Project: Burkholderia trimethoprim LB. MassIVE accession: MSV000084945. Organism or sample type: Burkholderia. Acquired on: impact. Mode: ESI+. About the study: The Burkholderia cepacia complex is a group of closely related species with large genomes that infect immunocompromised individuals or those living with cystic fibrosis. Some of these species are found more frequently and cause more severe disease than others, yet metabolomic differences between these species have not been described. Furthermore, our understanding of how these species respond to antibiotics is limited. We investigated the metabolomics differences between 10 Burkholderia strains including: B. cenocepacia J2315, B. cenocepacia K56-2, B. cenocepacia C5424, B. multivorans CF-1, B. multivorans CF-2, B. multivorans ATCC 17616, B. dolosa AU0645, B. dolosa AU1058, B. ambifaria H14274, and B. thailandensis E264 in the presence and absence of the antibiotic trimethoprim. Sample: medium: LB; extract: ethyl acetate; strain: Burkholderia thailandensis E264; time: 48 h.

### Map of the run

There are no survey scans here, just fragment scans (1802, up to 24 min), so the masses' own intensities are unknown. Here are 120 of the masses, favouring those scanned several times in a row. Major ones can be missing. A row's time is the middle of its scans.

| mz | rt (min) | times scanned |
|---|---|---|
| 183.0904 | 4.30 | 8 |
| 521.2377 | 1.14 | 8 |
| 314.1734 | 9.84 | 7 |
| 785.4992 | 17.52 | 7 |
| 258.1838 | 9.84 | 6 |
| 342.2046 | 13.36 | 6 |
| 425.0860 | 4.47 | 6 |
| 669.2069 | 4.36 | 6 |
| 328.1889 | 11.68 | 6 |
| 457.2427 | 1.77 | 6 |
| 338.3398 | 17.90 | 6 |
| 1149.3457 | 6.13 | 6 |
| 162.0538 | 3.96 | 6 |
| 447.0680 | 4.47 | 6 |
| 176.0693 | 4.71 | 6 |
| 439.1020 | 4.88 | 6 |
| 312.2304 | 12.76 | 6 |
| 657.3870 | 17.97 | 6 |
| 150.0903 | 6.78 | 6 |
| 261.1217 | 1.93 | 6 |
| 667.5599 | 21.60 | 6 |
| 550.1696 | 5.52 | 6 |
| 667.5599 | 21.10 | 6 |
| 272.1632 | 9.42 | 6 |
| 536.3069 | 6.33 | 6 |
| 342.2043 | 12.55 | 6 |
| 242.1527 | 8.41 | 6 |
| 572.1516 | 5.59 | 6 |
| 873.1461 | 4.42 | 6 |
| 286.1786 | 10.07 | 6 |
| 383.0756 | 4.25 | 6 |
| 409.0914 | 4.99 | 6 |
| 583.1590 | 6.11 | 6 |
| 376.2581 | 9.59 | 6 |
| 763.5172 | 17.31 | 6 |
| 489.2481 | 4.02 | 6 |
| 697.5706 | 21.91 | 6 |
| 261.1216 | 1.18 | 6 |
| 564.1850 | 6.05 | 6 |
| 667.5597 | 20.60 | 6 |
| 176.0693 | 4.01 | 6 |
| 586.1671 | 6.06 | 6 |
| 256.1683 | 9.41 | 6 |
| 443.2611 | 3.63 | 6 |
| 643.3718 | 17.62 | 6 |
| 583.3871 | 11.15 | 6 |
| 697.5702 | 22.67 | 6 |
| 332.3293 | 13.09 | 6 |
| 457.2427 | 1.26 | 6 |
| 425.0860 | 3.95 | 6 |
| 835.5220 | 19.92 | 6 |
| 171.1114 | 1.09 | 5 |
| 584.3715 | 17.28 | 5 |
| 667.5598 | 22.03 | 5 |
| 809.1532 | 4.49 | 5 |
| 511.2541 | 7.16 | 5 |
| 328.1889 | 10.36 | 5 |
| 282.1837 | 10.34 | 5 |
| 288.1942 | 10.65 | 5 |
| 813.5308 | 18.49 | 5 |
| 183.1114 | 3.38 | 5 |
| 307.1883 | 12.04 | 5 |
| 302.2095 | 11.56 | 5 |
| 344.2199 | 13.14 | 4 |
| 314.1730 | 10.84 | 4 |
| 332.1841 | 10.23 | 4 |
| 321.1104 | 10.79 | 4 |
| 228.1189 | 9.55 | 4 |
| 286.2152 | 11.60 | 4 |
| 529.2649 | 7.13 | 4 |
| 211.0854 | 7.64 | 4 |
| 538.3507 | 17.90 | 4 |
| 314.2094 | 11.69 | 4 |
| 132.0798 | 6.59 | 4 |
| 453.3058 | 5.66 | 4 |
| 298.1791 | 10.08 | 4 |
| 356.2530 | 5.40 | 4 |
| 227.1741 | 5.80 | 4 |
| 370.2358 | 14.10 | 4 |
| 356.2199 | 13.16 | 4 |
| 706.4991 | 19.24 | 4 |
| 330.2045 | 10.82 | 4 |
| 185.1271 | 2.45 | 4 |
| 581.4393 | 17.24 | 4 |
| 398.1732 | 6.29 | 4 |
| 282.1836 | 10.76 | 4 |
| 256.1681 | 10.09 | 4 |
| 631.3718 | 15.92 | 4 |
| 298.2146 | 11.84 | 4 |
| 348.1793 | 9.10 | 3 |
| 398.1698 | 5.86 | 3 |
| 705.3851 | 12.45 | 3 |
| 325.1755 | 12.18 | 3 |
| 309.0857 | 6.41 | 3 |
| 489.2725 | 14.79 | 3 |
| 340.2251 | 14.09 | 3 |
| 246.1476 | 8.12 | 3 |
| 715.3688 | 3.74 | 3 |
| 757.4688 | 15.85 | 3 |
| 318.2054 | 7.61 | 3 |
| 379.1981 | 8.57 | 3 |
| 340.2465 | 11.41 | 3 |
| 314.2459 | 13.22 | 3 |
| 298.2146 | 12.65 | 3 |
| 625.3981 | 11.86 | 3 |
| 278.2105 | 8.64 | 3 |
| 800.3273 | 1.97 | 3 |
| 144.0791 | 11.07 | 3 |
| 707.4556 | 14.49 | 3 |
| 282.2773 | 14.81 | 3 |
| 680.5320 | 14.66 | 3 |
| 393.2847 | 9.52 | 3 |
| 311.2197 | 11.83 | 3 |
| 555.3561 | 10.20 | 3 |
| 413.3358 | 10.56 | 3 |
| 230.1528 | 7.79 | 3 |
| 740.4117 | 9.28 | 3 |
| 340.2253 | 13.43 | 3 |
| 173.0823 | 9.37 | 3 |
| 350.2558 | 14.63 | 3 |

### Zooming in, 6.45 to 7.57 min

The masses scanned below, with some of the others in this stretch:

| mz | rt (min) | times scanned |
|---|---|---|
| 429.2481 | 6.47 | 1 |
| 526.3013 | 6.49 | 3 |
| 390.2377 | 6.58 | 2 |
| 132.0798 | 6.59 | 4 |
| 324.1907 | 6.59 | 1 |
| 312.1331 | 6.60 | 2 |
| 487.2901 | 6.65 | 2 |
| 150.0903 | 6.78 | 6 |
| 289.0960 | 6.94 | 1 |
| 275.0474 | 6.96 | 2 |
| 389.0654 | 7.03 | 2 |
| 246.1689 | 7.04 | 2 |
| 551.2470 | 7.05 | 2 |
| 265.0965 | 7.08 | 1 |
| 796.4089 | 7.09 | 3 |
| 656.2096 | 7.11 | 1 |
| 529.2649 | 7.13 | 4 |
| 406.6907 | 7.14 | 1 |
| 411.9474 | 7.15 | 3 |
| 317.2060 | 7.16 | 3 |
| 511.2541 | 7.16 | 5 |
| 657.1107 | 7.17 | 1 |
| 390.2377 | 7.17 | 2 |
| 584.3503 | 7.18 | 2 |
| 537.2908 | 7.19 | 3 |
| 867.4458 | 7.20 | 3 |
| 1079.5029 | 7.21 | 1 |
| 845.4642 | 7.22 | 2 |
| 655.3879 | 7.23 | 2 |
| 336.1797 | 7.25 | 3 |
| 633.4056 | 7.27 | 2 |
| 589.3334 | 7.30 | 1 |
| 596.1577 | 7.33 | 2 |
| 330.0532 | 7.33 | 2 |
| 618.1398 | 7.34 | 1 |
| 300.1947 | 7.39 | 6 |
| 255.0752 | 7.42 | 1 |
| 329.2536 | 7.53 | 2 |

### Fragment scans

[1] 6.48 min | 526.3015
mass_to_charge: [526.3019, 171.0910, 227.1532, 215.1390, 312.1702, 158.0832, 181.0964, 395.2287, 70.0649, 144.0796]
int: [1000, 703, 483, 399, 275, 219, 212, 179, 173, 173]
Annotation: Best ion formula, uncertain: C28H40N5O5+. (p = 0.66).
Possible structures for C28H39N5O5 [M+H]+ (probability): CC(C)CC1NC(C(=O)NCC(=O)N2CCCC2C(=O)NC(C(=O)O)C(C)C)Cc2c[nH]c3cccc1c23 (in silico) 11%; not listed 89%
Assigned peaks: 70.0649 C4H8N+; 144.0796 C10H10N+; 158.0832 C10H10N2+•; 171.0910 C11H11N2+; 181.0964 C9H13N2O2+; 227.1532 C15H19N2+; 395.2287 C22H29N5O2+•; 526.3019 C28H40N5O5+ (precursor)

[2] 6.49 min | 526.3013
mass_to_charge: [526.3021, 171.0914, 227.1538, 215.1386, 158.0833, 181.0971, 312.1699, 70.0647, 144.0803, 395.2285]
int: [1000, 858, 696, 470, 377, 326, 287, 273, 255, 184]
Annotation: Best ion formula, uncertain: C28H40N5O5+. (p = 0.66).
Possible structures for C28H39N5O5 [M+H]+ (probability): CC(C)CC1NC(C(=O)NCC(=O)N2CCCC2C(=O)NC(C(=O)O)C(C)C)Cc2c[nH]c3cccc1c23 (in silico) 11%; not listed 89%
Assigned peaks: 70.0647 C4H8N+; 144.0803 C10H10N+; 158.0833 C10H10N2+•; 171.0914 C11H11N2+; 181.0971 C9H13N2O2+; 215.1386 C10H19N2O3+; 227.1538 C15H19N2+; 312.1699 C18H22N3O2+; 395.2285 C22H29N5O2+•; 526.3021 C28H40N5O5+ (precursor)

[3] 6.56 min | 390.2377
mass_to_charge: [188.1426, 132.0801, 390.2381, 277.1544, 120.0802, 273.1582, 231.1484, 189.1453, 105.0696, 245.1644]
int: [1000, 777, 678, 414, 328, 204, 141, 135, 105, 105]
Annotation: Best ion formula, uncertain: C21H32N3O4+. (p = 0.78).
Assigned peaks: 105.0696 C8H9+; 120.0802 C8H10N+; 132.0801 C9H10N+; 188.1426 C13H18N+; 231.1484 C14H19N2O+ (loss of C7H13NO3); 245.1644 C15H21N2O+ (loss of C6H11NO3); 273.1582 C16H21N2O2+ (loss of C5H11NO2); 277.1544 C15H21N2O3+ (loss of C6H11NO); 390.2381 C21H32N3O4+ (precursor)

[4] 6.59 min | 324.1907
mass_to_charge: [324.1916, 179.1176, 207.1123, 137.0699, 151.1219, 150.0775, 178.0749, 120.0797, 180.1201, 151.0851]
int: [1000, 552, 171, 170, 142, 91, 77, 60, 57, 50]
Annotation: Ion C16H26N3O4+, likely [M+H]+ of C16H25N3O4; structure open. (p = 0.89). Likely class: Carboxylic acids and derivatives.
Assigned peaks: 120.0797 C8H10N+; 137.0699 C7H9N2O+ (loss of C9H17NO3); 150.0775 C8H10N2O+•; 151.0851 C8H11N2O+ (loss of C8H15NO3); 151.1219 C9H15N2+ (loss of C7H11NO4); 179.1176 C10H15N2O+ (loss of C6H11NO3); 207.1123 C11H15N2O2+ (loss of C5H11NO2); 324.1916 C16H26N3O4+ (precursor)

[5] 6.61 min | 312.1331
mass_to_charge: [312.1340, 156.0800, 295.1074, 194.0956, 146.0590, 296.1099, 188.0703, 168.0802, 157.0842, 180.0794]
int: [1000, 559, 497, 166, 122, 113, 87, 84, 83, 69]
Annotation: The ion is C17H18N3O3+. (p = 0.99).
Assigned peaks: 146.0590 C9H8NO+ (loss of C8H10N2O2); 156.0800 C11H10N+ (loss of C6H8N2O3); 168.0802 C12H10N+ (loss of C5H8N2O3); 180.0794 C13H10N+ (loss of C4H8N2O3); 188.0703 C11H10NO2+ (loss of C6H8N2O); 194.0956 C14H12N+ (loss of C3H6N2O3); 295.1074 C17H15N2O3+ (loss of NH3); 312.1340 C17H18N3O3+ (precursor)

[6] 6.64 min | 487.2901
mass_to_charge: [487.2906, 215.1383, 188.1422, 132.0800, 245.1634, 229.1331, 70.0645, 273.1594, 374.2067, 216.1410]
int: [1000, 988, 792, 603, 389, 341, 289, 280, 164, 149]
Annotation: Ion C26H39N4O5+, likely [M+H]+ of C26H38N4O5; structure open. (p = 0.77).
Assigned peaks: 70.0645 C4H8N+; 132.0800 C9H10N+; 188.1422 C13H18N+; 215.1383 C10H19N2O3+; 229.1331 C14H17N2O+; 245.1634 C15H21N2O+; 273.1594 C16H21N2O2+; 487.2906 C26H39N4O5+ (precursor)

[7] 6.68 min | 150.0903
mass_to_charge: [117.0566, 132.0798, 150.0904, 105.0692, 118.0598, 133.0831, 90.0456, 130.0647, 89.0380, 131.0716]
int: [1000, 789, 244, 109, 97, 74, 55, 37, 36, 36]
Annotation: Ion C9H12NO+, likely [M+H]+ of C9H11NO; structure open. (p = 1.00).
Possible structures for C9H11NO [M+H]+ (probability): Cathinone, CC(N)C(=O)c1ccccc1 37%; 2-amino-1-(4-methylphenyl)ethanone, Cc1ccc(C(=O)CN)cc1 5%; 2-(methylamino)-1-phenylethanone, CNCC(=O)c1ccccc1 4%; not listed 54%
Assigned peaks: 105.0692 C8H9+ (loss of CH3NO); 117.0566 C8H7N+•; 132.0798 C9H10N+ (loss of H2O); 150.0904 C9H12NO+ (precursor)

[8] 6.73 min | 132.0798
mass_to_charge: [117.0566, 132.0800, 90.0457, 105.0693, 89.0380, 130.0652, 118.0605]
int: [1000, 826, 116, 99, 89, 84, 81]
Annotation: The ion is C9H10N+. (p = 1.00). Likely class: Indoles and derivatives.
Assigned peaks: 89.0380 C7H5+ (loss of C2H5N); 90.0457 C7H6+•; 105.0693 C8H9+ (loss of HCN); 117.0566 C8H7N+•; 132.0800 C9H10N+ (precursor)

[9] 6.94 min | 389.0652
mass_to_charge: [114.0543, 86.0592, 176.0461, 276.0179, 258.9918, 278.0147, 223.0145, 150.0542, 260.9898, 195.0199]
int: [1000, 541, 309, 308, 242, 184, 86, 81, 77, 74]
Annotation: Ion C16H19Cl2N2O5+, likely [M+H]+ of C16H18Cl2N2O5; structure open. (p = 0.77).
Assigned peaks: 86.0592 C4H8NO+; 114.0543 C5H8NO2+; 150.0542 C8H8NO2+; 176.0461 C7H11ClNO2+; 195.0199 C10H8ClO2+ (loss of C6H11ClN2O3); 223.0145 C11H8ClO3+ (loss of C5H11ClN2O2); 258.9918 C11H9Cl2O3+ (loss of C5H10N2O2); 276.0179 C11H12Cl2NO3+ (loss of C5H7NO2)

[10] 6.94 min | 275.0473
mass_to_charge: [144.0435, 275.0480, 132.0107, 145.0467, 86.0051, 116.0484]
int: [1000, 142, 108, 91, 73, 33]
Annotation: Ion C13H11N2O3S+, likely [M+H]+ of C13H10N2O3S; structure open. (p = 0.98).
Possible structures for C13H10N2O3S [M+H]+ (probability): Indolokine A4, O=C(C1=NC(C(=O)O)CS1)c1c[nH]c2ccccc12 49%; not listed 51%
Assigned peaks: 86.0051 C3H4NS+ (loss of C10H7NO3); 132.0107 C4H6NO2S+ (loss of C9H5NO); 144.0435 C9H6NO+ (loss of C4H5NO2S); 275.0480 C13H11N2O3S+ (precursor)

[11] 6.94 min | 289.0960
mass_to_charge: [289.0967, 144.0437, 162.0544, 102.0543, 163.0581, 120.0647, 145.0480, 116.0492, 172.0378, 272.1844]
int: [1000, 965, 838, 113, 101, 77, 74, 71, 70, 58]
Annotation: Best ion formula, uncertain: C18H13N2O2+. (p = 0.74).
Possible structures for C18H12N2O2 [M+H]+ (probability): 1,2-di(indol-1-yl)ethane-1,2-dione, O=C(C(=O)n1ccc2ccccc21)n1ccc2ccccc21 13%; 1,2-Bis(1H-indol-3-yl)ethane-1,2-dione, O=C(C(=O)c1c[nH]c2ccccc12)c1c[nH]c2ccccc12 8%; not listed 79%
Assigned peaks: 116.0492 C8H6N+ (loss of C10H7NO2); 144.0437 C9H6NO+ (loss of C9H7NO); 162.0544 C9H8NO2+ (loss of C9H5N); 172.0378 C10H6NO2+ (loss of C8H7N); 289.0967 C18H13N2O2+ (precursor)

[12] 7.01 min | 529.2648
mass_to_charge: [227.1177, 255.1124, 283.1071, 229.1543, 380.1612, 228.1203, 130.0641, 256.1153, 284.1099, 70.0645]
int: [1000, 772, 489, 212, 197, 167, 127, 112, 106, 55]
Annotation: Best ion formula, uncertain: C27H37N4O7+. This ion alone may not settle the call. (p = 0.51).
Assigned peaks: 70.0645 C4H8N+; 130.0641 C9H8N+; 229.1543 C11H21N2O3+; 255.1124 C15H15N2O2+; 283.1071 C16H15N2O3+

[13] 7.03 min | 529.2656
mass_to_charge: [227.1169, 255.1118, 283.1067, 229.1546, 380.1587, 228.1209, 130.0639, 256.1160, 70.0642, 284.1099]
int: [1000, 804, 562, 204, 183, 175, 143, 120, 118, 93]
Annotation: Small ions: 130.0639 C9H8N+, 70.0642 C4H8N+. No formula scored well. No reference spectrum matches.

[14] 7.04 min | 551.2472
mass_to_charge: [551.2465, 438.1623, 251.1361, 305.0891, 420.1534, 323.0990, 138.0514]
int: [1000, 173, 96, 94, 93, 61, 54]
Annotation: Ion C27H36N4NaO7+, likely [M+Na]+ of C27H36N4O7; structure open. A better scan would help confirm this. (p = 0.79).
Assigned peaks: 138.0514 C5H9NNaO2+; 251.1361 C11H20N2NaO3+; 323.0990 C16H16N2NaO4+; 551.2465 C27H36N4NaO7+ (precursor)

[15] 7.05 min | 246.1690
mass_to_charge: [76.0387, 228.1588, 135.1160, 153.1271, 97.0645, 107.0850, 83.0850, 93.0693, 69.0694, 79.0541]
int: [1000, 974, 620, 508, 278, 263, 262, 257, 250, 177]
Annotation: Level 2: 3-hydroxydecanoyl glycine | C12H23NO4 | [M+H]+ | C(CCCCCC)C(O)CC(=O)NCC(=O)O.
Assigned peaks: 69.0694 C5H9+ (loss of C7H15NO4); 76.0387 C2H6NO2+ (loss of C10H18O2); 79.0541 C6H7+; 83.0850 C6H11+ (loss of C6H13NO4); 93.0693 C7H9+; 97.0645 C6H9O+ (loss of C6H15NO3); 107.0850 C8H11+; 135.1160 C10H15+; 153.1271 C10H17O+ (loss of C2H7NO3); 228.1588 C12H22NO3+ (loss of H2O)

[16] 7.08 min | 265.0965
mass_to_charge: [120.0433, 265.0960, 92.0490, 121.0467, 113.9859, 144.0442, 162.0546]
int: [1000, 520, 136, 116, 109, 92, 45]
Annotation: Ion C16H13N2O2+, likely [M+H]+ of C16H12N2O2; structure open. (p = 0.96).
Assigned peaks: 92.0490 C6H6N+ (loss of C10H7NO2); 120.0433 C7H6NO+ (loss of C9H7NO); 144.0442 C9H6NO+ (loss of C7H7NO); 162.0546 C9H8NO2+ (loss of C7H5N); 265.0960 C16H13N2O2+ (precursor)

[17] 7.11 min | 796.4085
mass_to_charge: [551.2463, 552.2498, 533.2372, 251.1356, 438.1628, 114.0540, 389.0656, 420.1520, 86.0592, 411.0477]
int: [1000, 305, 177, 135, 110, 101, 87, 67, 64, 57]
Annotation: Small ions: 114.0540 C5H8NO2+, 86.0592 C4H8NO+. No formula scored well. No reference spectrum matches.

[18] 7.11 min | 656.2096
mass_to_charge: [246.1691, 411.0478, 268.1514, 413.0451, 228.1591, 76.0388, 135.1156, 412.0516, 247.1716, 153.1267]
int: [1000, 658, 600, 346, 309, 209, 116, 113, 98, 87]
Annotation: Small ions: 153.1267 C10H17O+, 135.1156 C10H15+, 76.0388 C2H6NO2+. No formula scored well. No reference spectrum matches.

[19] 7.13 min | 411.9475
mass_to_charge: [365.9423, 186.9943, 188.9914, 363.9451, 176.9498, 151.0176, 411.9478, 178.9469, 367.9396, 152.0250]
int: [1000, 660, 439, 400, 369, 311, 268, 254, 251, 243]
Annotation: Neutral losses: CH2O2 to 365.9423, CH4S to 363.9451. No formula scored well. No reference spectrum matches.

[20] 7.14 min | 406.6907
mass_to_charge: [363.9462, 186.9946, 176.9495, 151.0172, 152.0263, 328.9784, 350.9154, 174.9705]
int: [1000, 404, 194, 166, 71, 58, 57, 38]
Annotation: Likely inorganic or metal-containing ion. (p = 0.65)

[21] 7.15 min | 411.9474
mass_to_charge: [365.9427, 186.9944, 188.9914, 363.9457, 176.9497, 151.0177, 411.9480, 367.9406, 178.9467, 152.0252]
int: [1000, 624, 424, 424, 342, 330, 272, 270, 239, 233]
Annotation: Neutral losses: CH2O2 to 365.9427, CH4S to 363.9457. No formula scored well. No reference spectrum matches.

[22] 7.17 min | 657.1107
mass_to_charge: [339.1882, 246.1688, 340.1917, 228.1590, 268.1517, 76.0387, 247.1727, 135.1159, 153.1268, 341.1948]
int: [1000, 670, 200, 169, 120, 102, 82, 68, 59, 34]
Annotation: Small ions: 153.1268 C10H17O+, 135.1159 C10H15+, 76.0387 C2H6NO2+. No formula scored well. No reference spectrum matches.

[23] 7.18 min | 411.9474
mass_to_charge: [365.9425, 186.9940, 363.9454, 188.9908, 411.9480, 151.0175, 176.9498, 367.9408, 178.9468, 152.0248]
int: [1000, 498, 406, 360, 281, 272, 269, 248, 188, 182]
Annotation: Neutral losses: CH2O2 to 365.9425, CH4S to 363.9454. No formula scored well. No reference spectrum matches.

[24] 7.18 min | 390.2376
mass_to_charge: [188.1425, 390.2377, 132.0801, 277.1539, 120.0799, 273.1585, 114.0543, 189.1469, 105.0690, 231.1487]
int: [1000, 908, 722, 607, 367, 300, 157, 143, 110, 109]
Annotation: Best ion formula, uncertain: C21H32N3O4+. A better scan would help confirm this. (p = 0.70).
Assigned peaks: 105.0690 C8H9+; 114.0543 C5H8NO2+; 120.0799 C8H10N+; 132.0801 C9H10N+; 188.1425 C13H18N+; 231.1487 C14H19N2O+ (loss of C7H13NO3); 273.1585 C16H21N2O2+ (loss of C5H11NO2); 277.1539 C15H21N2O3+ (loss of C6H11NO); 390.2377 C21H32N3O4+ (precursor)

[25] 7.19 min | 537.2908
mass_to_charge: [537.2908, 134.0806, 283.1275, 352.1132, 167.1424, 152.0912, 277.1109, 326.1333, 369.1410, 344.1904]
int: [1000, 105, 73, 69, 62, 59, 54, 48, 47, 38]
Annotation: Small ions: 167.1424 C11H19O+, 134.0806 C5H12NO3+. No formula scored well. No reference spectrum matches.

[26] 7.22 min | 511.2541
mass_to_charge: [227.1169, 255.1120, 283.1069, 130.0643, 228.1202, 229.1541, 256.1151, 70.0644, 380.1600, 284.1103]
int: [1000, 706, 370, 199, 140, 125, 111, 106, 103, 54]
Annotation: Ion C27H35N4O6+, likely [M+H]+ of C27H34N4O6; structure open. (p = 0.97).
Assigned peaks: 70.0644 C4H8N+; 130.0643 C9H8N+; 227.1169 C14H15N2O+; 229.1541 C11H21N2O3+; 255.1120 C15H15N2O2+; 283.1069 C16H15N2O3+

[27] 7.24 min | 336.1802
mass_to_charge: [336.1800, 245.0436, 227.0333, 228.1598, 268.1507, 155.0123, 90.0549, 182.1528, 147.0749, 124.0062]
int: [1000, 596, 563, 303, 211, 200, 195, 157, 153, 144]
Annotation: Small ions: 90.0549 C3H8NO2+. No formula scored well. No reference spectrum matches.

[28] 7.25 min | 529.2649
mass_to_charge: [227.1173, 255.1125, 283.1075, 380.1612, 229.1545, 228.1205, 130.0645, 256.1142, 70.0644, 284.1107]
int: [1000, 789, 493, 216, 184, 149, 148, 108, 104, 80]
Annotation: This mass peaks at the same time as that of scan 14, and the two masses fit one molecule, C27H36N4O7, as [M+Na]+ there and [M+H]+ here. Going by this scan only: Small ions: 130.0645 C9H8N+, 70.0644 C4H8N+. No formula scored well. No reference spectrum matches.

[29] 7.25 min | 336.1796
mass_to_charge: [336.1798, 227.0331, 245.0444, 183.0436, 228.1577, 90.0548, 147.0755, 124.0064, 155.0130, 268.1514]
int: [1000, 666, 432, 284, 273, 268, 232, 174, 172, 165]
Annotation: Small ions: 147.0755 C5H11N2O3+, 90.0548 C3H8NO2+. No formula scored well. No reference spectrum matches.

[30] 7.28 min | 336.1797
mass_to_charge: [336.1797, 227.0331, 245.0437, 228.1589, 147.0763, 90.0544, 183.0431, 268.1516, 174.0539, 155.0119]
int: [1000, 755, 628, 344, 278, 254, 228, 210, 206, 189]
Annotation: Small ions: 90.0544 C3H8NO2+. No formula scored well. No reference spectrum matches.

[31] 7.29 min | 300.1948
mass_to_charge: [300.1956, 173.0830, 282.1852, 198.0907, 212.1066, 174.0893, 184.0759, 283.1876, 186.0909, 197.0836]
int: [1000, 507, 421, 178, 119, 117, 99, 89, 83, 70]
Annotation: Ion C19H26NO2+, likely [M+H]+ of C19H25NO2; structure open. (p = 0.98). Likely class: Quinolines and derivatives.
Possible structures for C19H25NO2 [M+H]+ (probability): 1-hydroxy-3-methyl-2-[(E)-non-2-enyl]quinolin-4-one, CCCCCCC=CCc1c(C)c(=O)c2ccccc2n1O 29%; 2-[(E)-1-hydroxynon-2-enyl]-3-methyl-1H-quinolin-4-one, CCCCCCC=CC(O)c1[nH]c2ccccc2c(=O)c1C 8%; not listed 63%
Assigned peaks: 173.0830 C11H11NO+•; 186.0909 C12H12NO+ (loss of C7H14O); 198.0907 C13H12NO+ (loss of C6H14O); 212.1066 C14H14NO+ (loss of C5H12O); 300.1956 C19H26NO2+ (precursor)

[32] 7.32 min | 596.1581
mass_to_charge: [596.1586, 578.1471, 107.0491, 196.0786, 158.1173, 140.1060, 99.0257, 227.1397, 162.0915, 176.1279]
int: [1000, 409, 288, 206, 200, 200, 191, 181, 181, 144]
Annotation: Neutral losses: H2O to 578.1471. Small ions: 158.1173 C8H16NO2+, 140.1060 C8H14NO+, 107.0491 C7H7O+. No formula scored well. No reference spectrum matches.

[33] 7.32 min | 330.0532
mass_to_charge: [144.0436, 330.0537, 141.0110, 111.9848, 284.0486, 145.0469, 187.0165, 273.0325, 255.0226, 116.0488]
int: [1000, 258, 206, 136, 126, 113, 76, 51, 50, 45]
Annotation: [M+H]+ of C15H11N3O4S, probably Indolokine A3, O=C(O)CNC(=O)c1csc(C(=O)c2c[nH]c3ccccc23)n1. (p = 0.79). Likely class: Carboxylic acids and derivatives.
Possible structures for C15H11N3O4S [M+H]+ (probability): Indolokine A3, O=C(O)CNC(=O)c1csc(C(=O)c2c[nH]c3ccccc23)n1 79%; not listed 21%
Assigned peaks: 111.9848 C4H2NOS+; 116.0488 C8H6N+ (piece *c1c[nH]c2ccccc12); 141.0110 C5H5N2OS+ (loss of C10H7NO3); 144.0436 C9H6NO+ (piece *C(=O)c1c[nH]c2ccccc12); 273.0325 C13H9N2O3S+ (loss of C2H3NO); 330.0537 C15H12N3O4S+ (precursor)

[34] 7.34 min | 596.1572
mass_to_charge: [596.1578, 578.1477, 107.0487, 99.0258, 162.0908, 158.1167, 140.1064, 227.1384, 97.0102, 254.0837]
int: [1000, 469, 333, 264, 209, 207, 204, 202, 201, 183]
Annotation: Neutral losses: H2O to 578.1477. Small ions: 158.1167 C8H16NO2+, 140.1064 C8H14NO+, 107.0487 C7H7O+. No formula scored well. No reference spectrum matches.

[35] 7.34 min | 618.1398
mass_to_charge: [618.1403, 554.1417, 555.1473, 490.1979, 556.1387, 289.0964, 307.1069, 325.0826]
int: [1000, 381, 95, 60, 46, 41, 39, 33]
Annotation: Ranked ion formulas (unconfirmed): C20H34N3O15P2+, score 0.19. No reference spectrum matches.

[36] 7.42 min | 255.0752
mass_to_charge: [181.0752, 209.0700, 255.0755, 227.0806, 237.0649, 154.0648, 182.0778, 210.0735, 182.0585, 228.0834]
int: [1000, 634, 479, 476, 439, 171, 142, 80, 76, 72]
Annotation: Ion C14H11N2O3+, likely [M+H]+ of C14H10N2O3; structure open. (p = 0.98).
Possible structures for C14H10N2O3 [M+H]+ (probability): 9H-Pyrido(3,4-b)indole-3-carboxylic acid, 1-acetyl-, CC(=O)c1nc(C(=O)O)cc2c1[nH]c1ccccc12 15%; O=C(O)c1cc2c([nH]c3ccccc32)c(C=CO)n1 (in silico) 10%; not listed 75%
Assigned peaks: 154.0648 C11H8N+ (loss of C3H3NO3); 181.0752 C12H9N2+ (loss of C2H2O3); 182.0585 C12H8NO+ (loss of C2H3NO2); 209.0700 C13H9N2O+ (loss of CH2O2); 227.0806 C13H11N2O2+ (loss of CO); 237.0649 C14H9N2O2+ (loss of H2O); 255.0755 C14H11N2O3+ (precursor)

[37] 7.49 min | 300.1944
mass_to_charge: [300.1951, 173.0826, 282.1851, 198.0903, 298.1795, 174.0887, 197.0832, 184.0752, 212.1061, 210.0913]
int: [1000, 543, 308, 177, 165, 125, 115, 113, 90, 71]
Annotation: Ion C19H26NO2+, likely [M+H]+ of C19H25NO2; structure open. (p = 0.99). Likely class: Quinolines and derivatives.
Possible structures for C19H25NO2 [M+H]+ (probability): 1-hydroxy-3-methyl-2-[(E)-non-2-enyl]quinolin-4-one, CCCCCCC=CCc1c(C)c(=O)c2ccccc2n1O 29%; 2-[(E)-1-hydroxynon-2-enyl]-3-methyl-1H-quinolin-4-one, CCCCCCC=CC(O)c1[nH]c2ccccc2c(=O)c1C 8%; not listed 63%
Assigned peaks: 173.0826 C11H11NO+•; 184.0752 C12H10NO+ (loss of C7H16O); 197.0832 C13H11NO+•; 198.0903 C13H12NO+ (loss of C6H14O); 212.1061 C14H14NO+ (loss of C5H12O); 300.1951 C19H26NO2+ (precursor)

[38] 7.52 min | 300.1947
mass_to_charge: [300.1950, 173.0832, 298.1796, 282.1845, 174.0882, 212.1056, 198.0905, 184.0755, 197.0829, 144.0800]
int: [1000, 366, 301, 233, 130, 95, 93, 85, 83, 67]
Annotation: Ion C19H26NO2+, likely [M+H]+ of C19H25NO2; structure open. (p = 0.94).
Possible structures for C19H25NO2 [M+H]+ (probability): CCCCCCC=CCc1c(C)c(O)c2ccccc2[n+]1[O-] 15%; 2-[(E)-1-hydroxynon-2-enyl]-3-methyl-1H-quinolin-4-one, CCCCCCC=CC(O)c1[nH]c2ccccc2c(=O)c1C 6%; CCCCCCC1OC1Cc1[nH]c2ccccc2c(=O)c1C (in silico) 3%; CCCCCCCC(=O)Cc1[nH]c2ccccc2c(=O)c1C (in silico) 3%; not listed 73%
Assigned peaks: 144.0800 C10H10N+ (loss of C9H16O2); 173.0832 C11H11NO+•; 184.0755 C12H10NO+ (loss of C7H16O); 197.0829 C13H11NO+•; 198.0905 C13H12NO+ (loss of C6H14O); 212.1056 C14H14NO+ (loss of C5H12O); 282.1845 C19H24NO+ (loss of H2O); 300.1950 C19H26NO2+ (precursor)

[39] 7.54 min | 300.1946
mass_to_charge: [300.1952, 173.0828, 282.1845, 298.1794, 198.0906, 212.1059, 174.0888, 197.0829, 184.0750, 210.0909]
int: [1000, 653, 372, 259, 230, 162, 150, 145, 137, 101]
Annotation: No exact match. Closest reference: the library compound, CCCCCCCCCc1c(C)c(O)c2ccccc2[n+]1[O-] ([M+H]+ 302.2115), shifted by -2.0157 (-H2). Ion C19H26NO2+, neutral C19H25NO2. The formula is firmer than the structure.
Assigned peaks: 173.0828 C11H11NO+•; 184.0750 C12H10NO+ (loss of C7H16O); 197.0829 C13H11NO+•; 198.0906 C13H12NO+ (loss of C6H14O); 212.1059 C14H14NO+ (loss of C5H12O); 282.1845 C19H24NO+ (loss of H2O); 300.1952 C19H26NO2+ (precursor)

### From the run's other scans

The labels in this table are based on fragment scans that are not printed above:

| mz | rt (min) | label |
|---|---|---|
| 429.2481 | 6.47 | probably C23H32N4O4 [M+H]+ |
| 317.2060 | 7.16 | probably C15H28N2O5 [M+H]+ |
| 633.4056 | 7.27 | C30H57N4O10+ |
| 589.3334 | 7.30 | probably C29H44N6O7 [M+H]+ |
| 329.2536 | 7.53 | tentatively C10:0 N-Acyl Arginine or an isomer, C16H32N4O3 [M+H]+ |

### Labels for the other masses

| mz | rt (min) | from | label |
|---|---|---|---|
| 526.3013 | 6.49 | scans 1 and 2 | tentatively C28H40N5O5+ |
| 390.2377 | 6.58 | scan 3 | tentatively C21H32N3O4+ |
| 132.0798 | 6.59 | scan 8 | C9H10N+ |
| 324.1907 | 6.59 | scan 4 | probably C16H25N3O4 [M+H]+ |
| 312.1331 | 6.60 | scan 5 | C17H18N3O3+ |
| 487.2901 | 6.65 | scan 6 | probably C26H38N4O5 [M+H]+ |
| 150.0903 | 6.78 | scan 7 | probably C9H11NO [M+H]+ |
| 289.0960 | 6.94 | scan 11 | tentatively C18H13N2O2+ |
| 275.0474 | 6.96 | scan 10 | probably C13H10N2O3S [M+H]+ |
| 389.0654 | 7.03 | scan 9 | probably C16H18Cl2N2O5 [M+H]+ |
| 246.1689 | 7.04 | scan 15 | putatively 3-hydroxydecanoyl glycine, C12H23NO4 [M+H]+ |
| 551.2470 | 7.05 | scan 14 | probably C27H36N4O7 [M+Na]+ |
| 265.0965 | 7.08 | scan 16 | probably C16H12N2O2 [M+H]+ |
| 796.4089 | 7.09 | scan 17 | no label |
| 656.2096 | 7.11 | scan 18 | no label |
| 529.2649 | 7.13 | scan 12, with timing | probably [M+H]+ of the molecule that gives 551.2470 (C27H36N4O7) |
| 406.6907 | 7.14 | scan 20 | probably an inorganic or metal-containing ion |
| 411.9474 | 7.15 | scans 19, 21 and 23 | no label |
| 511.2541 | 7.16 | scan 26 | probably C27H34N4O6 [M+H]+ |
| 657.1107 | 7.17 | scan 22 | no label |
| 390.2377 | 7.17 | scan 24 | tentatively C21H32N3O4+ |
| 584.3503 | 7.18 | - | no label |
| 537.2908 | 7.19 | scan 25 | no label |
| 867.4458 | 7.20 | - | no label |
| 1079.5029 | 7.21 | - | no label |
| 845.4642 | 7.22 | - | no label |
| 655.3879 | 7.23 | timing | probably [2M+Na]+ of the molecule that gives 317.2060 (C15H28N2O5) |
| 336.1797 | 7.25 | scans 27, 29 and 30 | no label |
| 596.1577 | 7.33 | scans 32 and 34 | no label |
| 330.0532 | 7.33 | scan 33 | likely Indolokine A3, C15H11N3O4S [M+H]+ |
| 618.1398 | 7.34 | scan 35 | no label |
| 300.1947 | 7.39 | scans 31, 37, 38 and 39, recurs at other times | probably C19H25NO2 [M+H]+ (perhaps background, or a peak's tail) |
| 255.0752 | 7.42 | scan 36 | probably C14H10N2O3 [M+H]+ |

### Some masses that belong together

- At 7.05 min, 2 masses probably come from one molecule, C27H36N4O7: 551.2470 [M+Na]+ and 529.2649 [M+H]+.
- At 7.16 min, 2 masses probably come from one molecule, C15H28N2O5: 317.2060 [M+H]+ and 655.3879 [2M+Na]+.